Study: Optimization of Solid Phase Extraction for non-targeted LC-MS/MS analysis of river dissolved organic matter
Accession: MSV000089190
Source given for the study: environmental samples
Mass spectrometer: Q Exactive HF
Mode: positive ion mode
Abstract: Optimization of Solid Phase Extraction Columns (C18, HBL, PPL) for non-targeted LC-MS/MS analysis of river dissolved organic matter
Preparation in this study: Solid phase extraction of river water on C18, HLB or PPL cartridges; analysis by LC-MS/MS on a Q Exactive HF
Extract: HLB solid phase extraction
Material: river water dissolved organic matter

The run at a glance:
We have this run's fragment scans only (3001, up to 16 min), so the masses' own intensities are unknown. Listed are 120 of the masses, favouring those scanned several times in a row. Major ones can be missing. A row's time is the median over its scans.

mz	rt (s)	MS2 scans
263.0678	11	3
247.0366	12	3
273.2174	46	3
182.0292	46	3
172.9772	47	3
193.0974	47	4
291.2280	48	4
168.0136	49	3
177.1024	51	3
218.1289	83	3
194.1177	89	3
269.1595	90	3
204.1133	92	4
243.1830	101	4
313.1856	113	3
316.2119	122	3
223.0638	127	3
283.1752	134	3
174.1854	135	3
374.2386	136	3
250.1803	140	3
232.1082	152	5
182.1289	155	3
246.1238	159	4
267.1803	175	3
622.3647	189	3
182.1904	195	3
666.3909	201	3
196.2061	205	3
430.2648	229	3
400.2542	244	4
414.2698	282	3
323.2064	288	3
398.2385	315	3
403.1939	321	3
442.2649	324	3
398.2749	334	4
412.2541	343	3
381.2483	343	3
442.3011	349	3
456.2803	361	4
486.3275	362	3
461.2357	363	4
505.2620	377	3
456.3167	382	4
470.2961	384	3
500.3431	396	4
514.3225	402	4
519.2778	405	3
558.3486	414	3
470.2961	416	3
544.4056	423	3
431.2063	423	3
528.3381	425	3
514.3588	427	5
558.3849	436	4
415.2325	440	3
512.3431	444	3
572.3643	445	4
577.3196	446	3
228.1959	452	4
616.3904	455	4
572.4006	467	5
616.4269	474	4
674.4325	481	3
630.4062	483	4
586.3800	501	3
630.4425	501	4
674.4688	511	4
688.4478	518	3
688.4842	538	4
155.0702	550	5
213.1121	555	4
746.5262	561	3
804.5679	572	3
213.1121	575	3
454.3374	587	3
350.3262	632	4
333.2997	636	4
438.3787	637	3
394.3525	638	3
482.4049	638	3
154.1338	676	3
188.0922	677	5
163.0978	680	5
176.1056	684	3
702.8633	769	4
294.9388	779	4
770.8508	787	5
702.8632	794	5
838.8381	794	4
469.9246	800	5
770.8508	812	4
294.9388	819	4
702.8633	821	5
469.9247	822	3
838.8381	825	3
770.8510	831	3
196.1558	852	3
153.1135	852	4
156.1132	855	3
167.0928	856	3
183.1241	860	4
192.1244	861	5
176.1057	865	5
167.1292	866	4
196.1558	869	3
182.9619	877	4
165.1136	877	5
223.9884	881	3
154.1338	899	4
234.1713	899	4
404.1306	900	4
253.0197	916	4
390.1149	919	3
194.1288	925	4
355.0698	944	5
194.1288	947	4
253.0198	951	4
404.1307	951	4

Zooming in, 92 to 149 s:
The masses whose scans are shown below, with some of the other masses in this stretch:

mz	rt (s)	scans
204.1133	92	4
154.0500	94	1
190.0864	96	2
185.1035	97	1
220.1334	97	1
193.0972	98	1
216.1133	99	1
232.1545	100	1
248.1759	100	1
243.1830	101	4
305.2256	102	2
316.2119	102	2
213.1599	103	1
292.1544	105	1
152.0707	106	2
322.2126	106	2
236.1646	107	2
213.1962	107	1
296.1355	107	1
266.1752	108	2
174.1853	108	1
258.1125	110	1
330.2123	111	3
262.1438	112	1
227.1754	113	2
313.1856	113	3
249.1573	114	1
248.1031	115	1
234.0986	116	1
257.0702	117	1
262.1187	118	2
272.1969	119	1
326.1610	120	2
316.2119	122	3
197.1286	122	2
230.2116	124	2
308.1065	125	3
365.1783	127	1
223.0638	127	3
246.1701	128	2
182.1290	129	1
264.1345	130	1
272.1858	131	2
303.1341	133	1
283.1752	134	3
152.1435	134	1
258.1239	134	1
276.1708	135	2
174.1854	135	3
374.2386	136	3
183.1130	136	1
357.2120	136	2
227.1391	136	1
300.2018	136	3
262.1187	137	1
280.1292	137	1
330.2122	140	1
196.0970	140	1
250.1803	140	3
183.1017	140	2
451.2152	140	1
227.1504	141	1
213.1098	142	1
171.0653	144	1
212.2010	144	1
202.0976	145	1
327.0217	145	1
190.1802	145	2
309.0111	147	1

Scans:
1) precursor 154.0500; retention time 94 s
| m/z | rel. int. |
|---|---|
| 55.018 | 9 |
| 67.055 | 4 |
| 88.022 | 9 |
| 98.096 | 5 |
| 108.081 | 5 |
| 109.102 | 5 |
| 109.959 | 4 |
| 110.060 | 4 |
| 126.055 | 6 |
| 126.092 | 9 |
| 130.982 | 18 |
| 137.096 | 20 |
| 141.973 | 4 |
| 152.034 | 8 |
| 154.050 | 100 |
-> Precursor loses CO to 126.055, CO2 to 110.060. Low-mass fragments fit 152.034 C7H6NO3+, 126.055 C6H8NO2+, 110.060 C6H8NO+, 67.055 C5H7+. No confident formula. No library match.

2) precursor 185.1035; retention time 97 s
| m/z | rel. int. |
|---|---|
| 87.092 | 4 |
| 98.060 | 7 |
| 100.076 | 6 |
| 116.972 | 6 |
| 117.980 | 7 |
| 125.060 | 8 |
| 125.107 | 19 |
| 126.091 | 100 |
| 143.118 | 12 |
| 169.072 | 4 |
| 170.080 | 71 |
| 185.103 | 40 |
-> Ion formula C7H13N4O2+; adduct and structure open. Possibly formed in the source.

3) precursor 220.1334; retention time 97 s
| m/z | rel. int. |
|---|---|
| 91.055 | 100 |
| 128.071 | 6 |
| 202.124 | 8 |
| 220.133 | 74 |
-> Ion formula C13H18NO2+; adduct and structure open. Estimated probability 1.00.
Assigned peaks: 220.133 precursor; 202.124 C13H16NO+ (H2O lost); 128.071 C6H10NO2+ (C7H8 lost); 91.055 C7H7+

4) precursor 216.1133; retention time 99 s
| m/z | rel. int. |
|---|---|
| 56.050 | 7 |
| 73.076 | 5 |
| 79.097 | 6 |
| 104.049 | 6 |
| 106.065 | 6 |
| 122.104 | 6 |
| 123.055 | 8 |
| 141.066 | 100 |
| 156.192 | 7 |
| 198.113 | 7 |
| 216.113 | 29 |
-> Low-mass fragments fit 106.065 C7H8N+. No confident formula. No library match.

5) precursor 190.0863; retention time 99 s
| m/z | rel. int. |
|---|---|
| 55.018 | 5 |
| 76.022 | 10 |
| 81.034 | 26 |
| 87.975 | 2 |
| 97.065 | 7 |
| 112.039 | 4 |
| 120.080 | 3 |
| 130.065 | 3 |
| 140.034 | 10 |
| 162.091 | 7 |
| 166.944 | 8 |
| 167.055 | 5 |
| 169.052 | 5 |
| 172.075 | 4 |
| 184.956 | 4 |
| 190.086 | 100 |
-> Tentative composition C11H12NO2+. Estimated probability 0.58.
Assigned peaks: 190.086 precursor; 172.075 C11H10NO+ (H2O lost); 162.091 C10H12NO+ (CO lost); 130.065 C9H8N+ (C2H4O2 lost); 120.080 C8H10N+ (C3H2O2 lost); 112.039 C5H6NO2+ (C6H6 lost); 97.065 C6H9O+ (C5H3NO lost); 81.034 C5H5O+; 55.018 C3H3O+

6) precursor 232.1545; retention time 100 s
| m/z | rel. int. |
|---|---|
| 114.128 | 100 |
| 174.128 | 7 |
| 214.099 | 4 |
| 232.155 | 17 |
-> Tentative composition C11H22NO4+. Estimated probability 0.53.
Assigned peaks: 232.155 precursor; 114.128 C7H16N+

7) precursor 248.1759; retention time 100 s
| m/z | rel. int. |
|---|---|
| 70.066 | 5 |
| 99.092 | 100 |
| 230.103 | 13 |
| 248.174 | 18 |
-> Ion C14H22N3O+, likely [M+H]+ of C14H21N3O; structure open. Estimated probability 0.98.
Assigned peaks: 248.174 precursor; 99.092 C5H11N2+; 70.066 C4H8N+
Structure candidates for C14H21N3O [M+H]+, most likely first: N-(2,6-dimethylphenyl)-2-piperazin-1-ylacetamide, Cc1cccc(C)c1NC(=O)CN1CCNCC1, p=0.49; something else, p=0.51

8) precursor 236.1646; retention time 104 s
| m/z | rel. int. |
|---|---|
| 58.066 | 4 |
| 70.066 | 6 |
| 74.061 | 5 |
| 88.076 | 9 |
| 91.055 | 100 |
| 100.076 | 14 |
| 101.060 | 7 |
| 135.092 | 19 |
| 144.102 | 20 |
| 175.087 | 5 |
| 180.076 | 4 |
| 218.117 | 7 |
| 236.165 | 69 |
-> Ion formula C14H22NO2+; adduct and structure open. Estimated probability 1.00.
Assigned peaks: 236.165 precursor; 144.102 C7H14NO2+ (C7H8 lost); 101.060 C5H9O2+; 100.076 C5H10NO+; 91.055 C7H7+; 88.076 C4H10NO+; 74.061 C3H8NO+; 70.066 C4H8N+; 58.066 C3H8N+

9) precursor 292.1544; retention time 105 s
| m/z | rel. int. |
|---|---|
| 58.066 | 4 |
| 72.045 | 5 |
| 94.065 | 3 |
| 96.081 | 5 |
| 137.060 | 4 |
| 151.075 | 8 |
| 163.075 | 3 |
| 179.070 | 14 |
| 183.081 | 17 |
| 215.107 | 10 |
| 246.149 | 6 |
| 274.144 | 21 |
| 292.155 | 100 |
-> Ion C16H22NO4+, likely [M+H]+ of C16H21NO4; structure open. Estimated probability 0.86.
Assigned peaks: 292.155 precursor; 274.144 C16H20NO3+ (H2O lost); 246.149 C15H20NO2+ (CH2O2 lost); 215.107 C14H15O2+ (C2H7NO2 lost); 183.081 C13H11O+; 179.070 C10H11O3+; 163.075 C10H11O2+; 151.075 C9H11O2+; 137.060 C8H9O2+; 96.081 C6H10N+; 94.065 C6H8N+; 72.045 C3H6NO+; 58.066 C3H8N+

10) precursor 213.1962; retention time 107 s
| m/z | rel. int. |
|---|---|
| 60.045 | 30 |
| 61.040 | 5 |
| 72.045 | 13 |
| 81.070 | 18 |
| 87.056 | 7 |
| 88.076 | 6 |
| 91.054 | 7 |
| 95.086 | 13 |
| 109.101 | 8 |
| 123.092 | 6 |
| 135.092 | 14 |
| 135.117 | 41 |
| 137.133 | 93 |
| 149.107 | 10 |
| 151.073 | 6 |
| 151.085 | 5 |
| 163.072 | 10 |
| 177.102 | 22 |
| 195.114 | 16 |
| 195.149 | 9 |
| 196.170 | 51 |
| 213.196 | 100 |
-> Ion formula C12H25N2O+; adduct and structure open. Estimated probability 0.99.
Assigned peaks: 213.196 precursor; 196.170 C12H22NO+ (NH3 lost); 137.133 C10H17+ (C2H8N2O lost); 135.117 C10H15+; 109.101 C8H13+; 95.086 C7H11+; 91.054 C7H7+; 88.076 C4H10NO+; 87.056 C3H7N2O+; 81.070 C6H9+; 72.045 C3H6NO+; 60.045 C2H6NO+

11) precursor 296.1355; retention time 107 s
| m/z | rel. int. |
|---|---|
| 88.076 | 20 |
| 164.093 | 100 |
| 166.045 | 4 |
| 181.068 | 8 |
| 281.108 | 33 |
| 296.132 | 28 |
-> Ion C12H18N5O4+, likely [M+H]+ of C12H17N5O4; structure open. Estimated probability 0.96.
Assigned peaks: 164.093 C7H10N5+; 88.076 C4H10NO+
Structure candidates for C12H17N5O4 [M+H]+, most likely first: N6,N6-Dimethyladenosine, CN(C)c1ncnc2c1ncn2C1OC(CO)C(O)C1O, p=0.20; n6-ethyladenosine, CCNc1ncnc2c1ncn2C1OC(CO)C(O)C1O, p=0.07; something else, p=0.73

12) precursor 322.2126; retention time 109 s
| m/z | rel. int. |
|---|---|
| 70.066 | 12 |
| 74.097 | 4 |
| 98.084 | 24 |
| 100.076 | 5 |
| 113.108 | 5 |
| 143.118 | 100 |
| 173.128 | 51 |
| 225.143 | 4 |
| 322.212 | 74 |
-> O-Desarylranolazine, C17H27N3O3, [M+H]+, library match (level 2). SMILES Cc1cccc(C)c1NC(=O)CN1CCN(CC(O)CO)CC1.
Assigned peaks: 322.212 precursor; 173.128 C8H17N2O2+ (*CN1CCN(CC(O)CO)CC1); 143.118 C7H15N2O+; 113.108 C6H13N2+; 100.076 C5H10NO+; 70.066 C4H8N+

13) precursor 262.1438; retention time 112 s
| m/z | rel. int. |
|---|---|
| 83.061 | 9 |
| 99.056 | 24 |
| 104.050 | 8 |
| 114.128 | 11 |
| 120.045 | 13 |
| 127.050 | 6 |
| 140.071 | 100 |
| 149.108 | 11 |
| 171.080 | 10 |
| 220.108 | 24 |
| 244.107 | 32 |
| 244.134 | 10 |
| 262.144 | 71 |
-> Tentative composition C15H20NO3+. Estimated probability 0.65.
Assigned peaks: 262.144 precursor; 244.134 C15H18NO2+ (H2O lost); 171.080 C12H11O+ (C3H9NO2 lost); 140.071 C7H10NO2+; 120.045 C7H6NO+; 114.128 C7H16N+; 104.050 C7H6N+

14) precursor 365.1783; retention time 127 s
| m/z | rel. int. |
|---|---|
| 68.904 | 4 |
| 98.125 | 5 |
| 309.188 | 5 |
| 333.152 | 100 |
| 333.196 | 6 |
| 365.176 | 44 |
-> Precursor loses CH4O to 333.152. Ranked ion formulas (unconfirmed): C20H29O4S+, score 0.25. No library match.

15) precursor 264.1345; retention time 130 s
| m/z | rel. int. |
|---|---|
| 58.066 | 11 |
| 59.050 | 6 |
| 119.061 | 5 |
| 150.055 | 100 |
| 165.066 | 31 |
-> Ranked ion formulas (unconfirmed): C13H18N3O3+, score 0.81. Top candidate: [M+H]+ of C13H17N3O3. Assuming C13H18N3O3+: assigned ions: 165.066 C8H9N2O2+, 150.055 C8H8NO2+, 119.061 C7H7N2+, 59.050 C3H7O+, 58.066 C3H8N+. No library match.

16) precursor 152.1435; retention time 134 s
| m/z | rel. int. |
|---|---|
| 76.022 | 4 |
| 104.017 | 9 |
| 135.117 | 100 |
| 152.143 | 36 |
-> Tentative composition C10H18N+. Possibly formed in the source. Estimated probability 0.83.
Assigned peaks: 152.143 precursor; 135.117 C10H15+ (NH3 lost)

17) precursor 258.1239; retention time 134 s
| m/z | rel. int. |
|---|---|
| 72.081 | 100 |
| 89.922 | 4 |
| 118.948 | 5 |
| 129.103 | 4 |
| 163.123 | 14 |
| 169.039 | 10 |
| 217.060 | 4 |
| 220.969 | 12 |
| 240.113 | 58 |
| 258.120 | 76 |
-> Precursor loses H2O to 240.113. Low-mass fragments fit 163.123 C10H15N2+. No confident formula. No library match.

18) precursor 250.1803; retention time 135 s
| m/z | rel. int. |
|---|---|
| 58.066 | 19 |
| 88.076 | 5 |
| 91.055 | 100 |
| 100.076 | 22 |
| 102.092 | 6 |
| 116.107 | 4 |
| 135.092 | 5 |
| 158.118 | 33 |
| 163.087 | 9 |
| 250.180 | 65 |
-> Ion C15H24NO2+, likely [M]+ of C15H24NO2; structure open. Estimated probability 0.87. Likely class: Benzene and substituted derivatives.
Assigned peaks: 250.180 precursor; 158.118 C8H16NO2+ (C7H8 lost); 116.107 C6H14NO+; 102.092 C5H12NO+; 100.076 C5H10NO+; 91.055 C7H7+; 88.076 C4H10NO+; 58.066 C3H8N+
Structure candidates for C15H24NO2 [M]+, most likely first: C[N+](C)(CCCCCC(=O)O)Cc1ccccc1 (in silico), p=0.23; something else, p=0.77

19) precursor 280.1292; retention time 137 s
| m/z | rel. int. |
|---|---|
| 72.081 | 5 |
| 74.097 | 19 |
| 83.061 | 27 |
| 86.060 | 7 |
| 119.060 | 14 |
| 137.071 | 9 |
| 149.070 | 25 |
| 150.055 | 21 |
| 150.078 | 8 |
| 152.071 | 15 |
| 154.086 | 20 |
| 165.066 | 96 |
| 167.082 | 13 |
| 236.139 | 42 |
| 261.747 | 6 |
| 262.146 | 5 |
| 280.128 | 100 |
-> Precursor loses CO2 to 236.139. Low-mass fragments fit 167.082 C8H11N2O2+, 154.086 C8H12NO2+, 152.071 C8H10NO2+, 137.071 C7H9N2O+, 119.060 C7H7N2+, 86.060 C4H8NO+, 83.061 C4H7N2+, 74.097 C4H12N+, 72.081 C4H10N+. No confident formula. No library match.

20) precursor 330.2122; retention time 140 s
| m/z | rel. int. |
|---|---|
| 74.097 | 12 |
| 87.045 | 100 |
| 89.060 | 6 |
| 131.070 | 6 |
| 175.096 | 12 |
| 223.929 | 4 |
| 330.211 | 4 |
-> Low-mass fragments fit 89.060 C4H9O2+, 87.045 C4H7O2+. No confident formula. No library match.

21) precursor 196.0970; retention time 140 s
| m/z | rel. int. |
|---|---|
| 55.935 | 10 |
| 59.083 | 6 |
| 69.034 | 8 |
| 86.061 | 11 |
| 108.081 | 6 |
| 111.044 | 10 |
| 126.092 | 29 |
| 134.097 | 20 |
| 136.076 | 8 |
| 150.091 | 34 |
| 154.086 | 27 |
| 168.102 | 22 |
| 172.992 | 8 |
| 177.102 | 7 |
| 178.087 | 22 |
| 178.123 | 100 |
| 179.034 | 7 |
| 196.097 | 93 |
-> Tentative composition C10H14NO3+. Estimated probability 0.88.
Assigned peaks: 196.097 precursor; 178.087 C10H12NO2+ (H2O lost); 168.102 C9H14NO2+ (CO lost); 154.086 C8H12NO2+ (C2H2O lost); 150.091 C9H12NO+ (CH2O2 lost); 136.076 C8H10NO+ (C2H4O2 lost); 134.097 C9H12N+ (CH2O3 lost); 126.092 C7H12NO+ (C3H2O2 lost); 111.044 C6H7O2+ (C4H7NO lost); 108.081 C7H10N+ (C3H4O3 lost); 86.061 C4H8NO+; 69.034 C4H5O+

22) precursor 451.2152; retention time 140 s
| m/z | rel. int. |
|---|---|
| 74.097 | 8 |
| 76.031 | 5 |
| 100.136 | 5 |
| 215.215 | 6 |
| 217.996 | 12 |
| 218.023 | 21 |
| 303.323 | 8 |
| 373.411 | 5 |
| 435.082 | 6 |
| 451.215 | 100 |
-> Tentative composition C18H36NaO11+. Another ion of the same compound would help confirm this.

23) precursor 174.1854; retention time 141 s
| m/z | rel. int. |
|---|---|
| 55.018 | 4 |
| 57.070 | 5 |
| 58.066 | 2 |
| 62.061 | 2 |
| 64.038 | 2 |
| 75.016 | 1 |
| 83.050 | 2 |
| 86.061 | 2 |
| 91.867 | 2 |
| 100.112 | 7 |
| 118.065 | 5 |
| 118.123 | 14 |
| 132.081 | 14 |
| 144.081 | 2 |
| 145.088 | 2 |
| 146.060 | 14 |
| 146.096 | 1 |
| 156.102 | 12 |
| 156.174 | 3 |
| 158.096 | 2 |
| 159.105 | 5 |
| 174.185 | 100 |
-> Ion formula C10H24NO+; adduct and structure open.

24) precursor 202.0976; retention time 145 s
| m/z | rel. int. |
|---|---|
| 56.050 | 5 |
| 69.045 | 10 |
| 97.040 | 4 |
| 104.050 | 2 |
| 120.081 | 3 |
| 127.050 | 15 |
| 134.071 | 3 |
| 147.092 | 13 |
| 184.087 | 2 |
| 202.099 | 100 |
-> Precursor loses H2O to 184.087. Low-mass fragments fit 147.092 C9H11N2+, 120.081 C8H10N+, 104.050 C7H6N+, 97.040 C4H5N2O+, 69.045 C3H5N2+. Often a marker: 120.081 (phenylalanine immonium); isomers are possible. No confident formula. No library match.

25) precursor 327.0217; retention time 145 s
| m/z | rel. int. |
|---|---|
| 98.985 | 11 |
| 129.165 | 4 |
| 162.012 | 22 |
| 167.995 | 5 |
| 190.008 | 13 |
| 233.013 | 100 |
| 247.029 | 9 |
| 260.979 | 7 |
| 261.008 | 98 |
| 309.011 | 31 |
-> [M+H]+ of C11H10N4O4S2; best candidate, uncertain: Hirudonucleodisulfide b, CSc1c(C(O)CO)sc2nc3[nH]c(=O)[nH]c(=O)c3nc12. Estimated probability 0.68. Likely class: Pteridines and derivatives.
Assigned peaks: 309.011 C11H9N4O3S2+ (H2O lost); 247.029 C10H7N4O2S+ (CH4O2S lost); 233.013 C9H5N4O2S+ (C2H6O2S lost); 162.012 C7H4N3S+
Structure candidates for C11H10N4O4S2 [M+H]+, most likely first: Hirudonucleodisulfide b, CSc1c(C(O)CO)sc2nc3[nH]c(=O)[nH]c(=O)c3nc12, p=0.68; something else, p=0.32

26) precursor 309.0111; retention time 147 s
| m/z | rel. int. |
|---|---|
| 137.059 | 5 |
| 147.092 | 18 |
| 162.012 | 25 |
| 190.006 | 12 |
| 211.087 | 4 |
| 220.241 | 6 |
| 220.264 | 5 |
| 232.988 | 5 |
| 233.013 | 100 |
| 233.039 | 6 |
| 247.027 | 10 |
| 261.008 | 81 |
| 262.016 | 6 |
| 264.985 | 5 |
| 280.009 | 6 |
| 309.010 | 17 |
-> Appears at about the same time as scan 25, and the two masses fit one molecule, C11H10N4O4S2, as [M+H]+ there and [M+H-H2O]+ here. The ion is then C11H9N4O3S2+.
Assigned peaks: 309.010 precursor; 264.985 C9H5N4O2S2+ (C2H4O lost); 233.039 C11H9N2O2S+ (N2OS lost); 233.013 C9H5N4O2S+ (C2H4OS lost); 162.012 C7H4N3S+

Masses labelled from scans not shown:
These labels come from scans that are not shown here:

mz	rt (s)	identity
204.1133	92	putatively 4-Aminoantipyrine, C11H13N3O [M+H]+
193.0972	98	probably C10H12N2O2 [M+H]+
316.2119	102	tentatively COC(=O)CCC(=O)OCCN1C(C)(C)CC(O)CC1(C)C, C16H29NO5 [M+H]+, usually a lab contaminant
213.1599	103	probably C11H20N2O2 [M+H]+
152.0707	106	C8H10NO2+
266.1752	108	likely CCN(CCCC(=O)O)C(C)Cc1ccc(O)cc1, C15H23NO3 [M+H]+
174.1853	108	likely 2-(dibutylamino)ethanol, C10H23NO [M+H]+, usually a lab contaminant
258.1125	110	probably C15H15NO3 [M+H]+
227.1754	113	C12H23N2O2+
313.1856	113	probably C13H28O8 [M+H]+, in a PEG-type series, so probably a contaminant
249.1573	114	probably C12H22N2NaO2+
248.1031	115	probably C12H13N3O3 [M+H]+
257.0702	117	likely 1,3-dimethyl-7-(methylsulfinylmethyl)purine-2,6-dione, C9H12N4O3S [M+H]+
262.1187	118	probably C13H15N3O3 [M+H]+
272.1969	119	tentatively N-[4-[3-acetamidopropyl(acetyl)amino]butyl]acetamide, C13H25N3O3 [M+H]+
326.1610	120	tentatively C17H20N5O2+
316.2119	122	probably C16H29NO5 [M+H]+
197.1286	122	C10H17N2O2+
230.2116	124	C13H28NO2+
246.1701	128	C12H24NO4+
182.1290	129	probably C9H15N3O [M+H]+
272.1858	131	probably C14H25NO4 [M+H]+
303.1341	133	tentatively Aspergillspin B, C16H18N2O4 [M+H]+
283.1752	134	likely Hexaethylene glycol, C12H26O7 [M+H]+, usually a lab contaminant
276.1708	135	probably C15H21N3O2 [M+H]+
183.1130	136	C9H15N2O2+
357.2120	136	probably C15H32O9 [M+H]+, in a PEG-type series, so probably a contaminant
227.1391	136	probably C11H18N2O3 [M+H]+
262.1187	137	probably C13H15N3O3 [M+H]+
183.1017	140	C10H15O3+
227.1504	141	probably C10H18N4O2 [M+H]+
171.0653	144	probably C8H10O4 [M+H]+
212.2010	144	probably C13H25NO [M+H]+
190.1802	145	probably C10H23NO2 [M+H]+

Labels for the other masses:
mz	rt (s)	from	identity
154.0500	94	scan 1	not assigned
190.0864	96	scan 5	tentatively C11H12NO2+
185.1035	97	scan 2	probably C7H13N4O2+
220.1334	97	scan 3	C13H18NO2+
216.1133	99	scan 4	not assigned
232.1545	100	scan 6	tentatively C11H22NO4+
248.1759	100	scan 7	probably C14H21N3O [M+H]+
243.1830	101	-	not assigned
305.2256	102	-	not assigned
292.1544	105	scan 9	probably C16H21NO4 [M+H]+
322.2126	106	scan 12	putatively O-Desarylranolazine, C17H27N3O3 [M+H]+
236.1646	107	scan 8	C14H22NO2+
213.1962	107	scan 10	C12H25N2O+
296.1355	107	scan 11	probably C12H17N5O4 [M+H]+
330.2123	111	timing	probably [M+NH4]+ of the molecule that gives 313.1856 (C13H28O8), in a PEG-type series, so probably a contaminant
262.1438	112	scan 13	tentatively C15H20NO3+
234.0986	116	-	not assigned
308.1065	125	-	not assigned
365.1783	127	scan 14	not assigned
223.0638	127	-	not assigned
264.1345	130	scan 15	not assigned
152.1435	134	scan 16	tentatively C10H18N+
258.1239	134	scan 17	not assigned
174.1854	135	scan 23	probably C10H24NO+
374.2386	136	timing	probably [M+NH4]+ of the molecule that gives 357.2120 (C15H32O9), in a PEG-type series, so probably a contaminant
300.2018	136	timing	probably [M+NH4]+ of the molecule that gives 283.1752 (likely Hexaethylene glycol), usually a lab contaminant
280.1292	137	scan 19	not assigned
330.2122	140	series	probably an ethoxylated polymer, one of a series 44.026 Da apart in neutral mass
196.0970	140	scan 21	tentatively C10H14NO3+
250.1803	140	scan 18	probably C15H24NO2 [M]+
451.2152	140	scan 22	tentatively C18H36NaO11+
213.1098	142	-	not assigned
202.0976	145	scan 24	not assigned
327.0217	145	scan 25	tentatively Hirudonucleodisulfide b, C11H10N4O4S2 [M+H]+
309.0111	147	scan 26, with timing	probably [M+H-H2O]+ of the molecule that gives 327.0217 (tentatively Hirudonucleodisulfide b)

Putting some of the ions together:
- At 113 s, 2 masses probably come from one molecule, C13H28O8, in a PEG-type series, so probably a contaminant: 313.1856 [M+H]+ and 330.2123 [M+NH4]+.
- At 134 s, 2 masses probably come from one molecule, likely Hexaethylene glycol (C12H26O7), usually a lab contaminant: 283.1752 [M+H]+ and 300.2018 [M+NH4]+.
- At 136 s, 2 masses probably come from one molecule, C15H32O9, in a PEG-type series, so probably a contaminant: 357.2120 [M+H]+ and 374.2386 [M+NH4]+.
- At 145 s, 2 masses probably come from one molecule, tentatively Hirudonucleodisulfide b (C11H10N4O4S2): 327.0217 [M+H]+ and 309.0111 [M+H-H2O]+.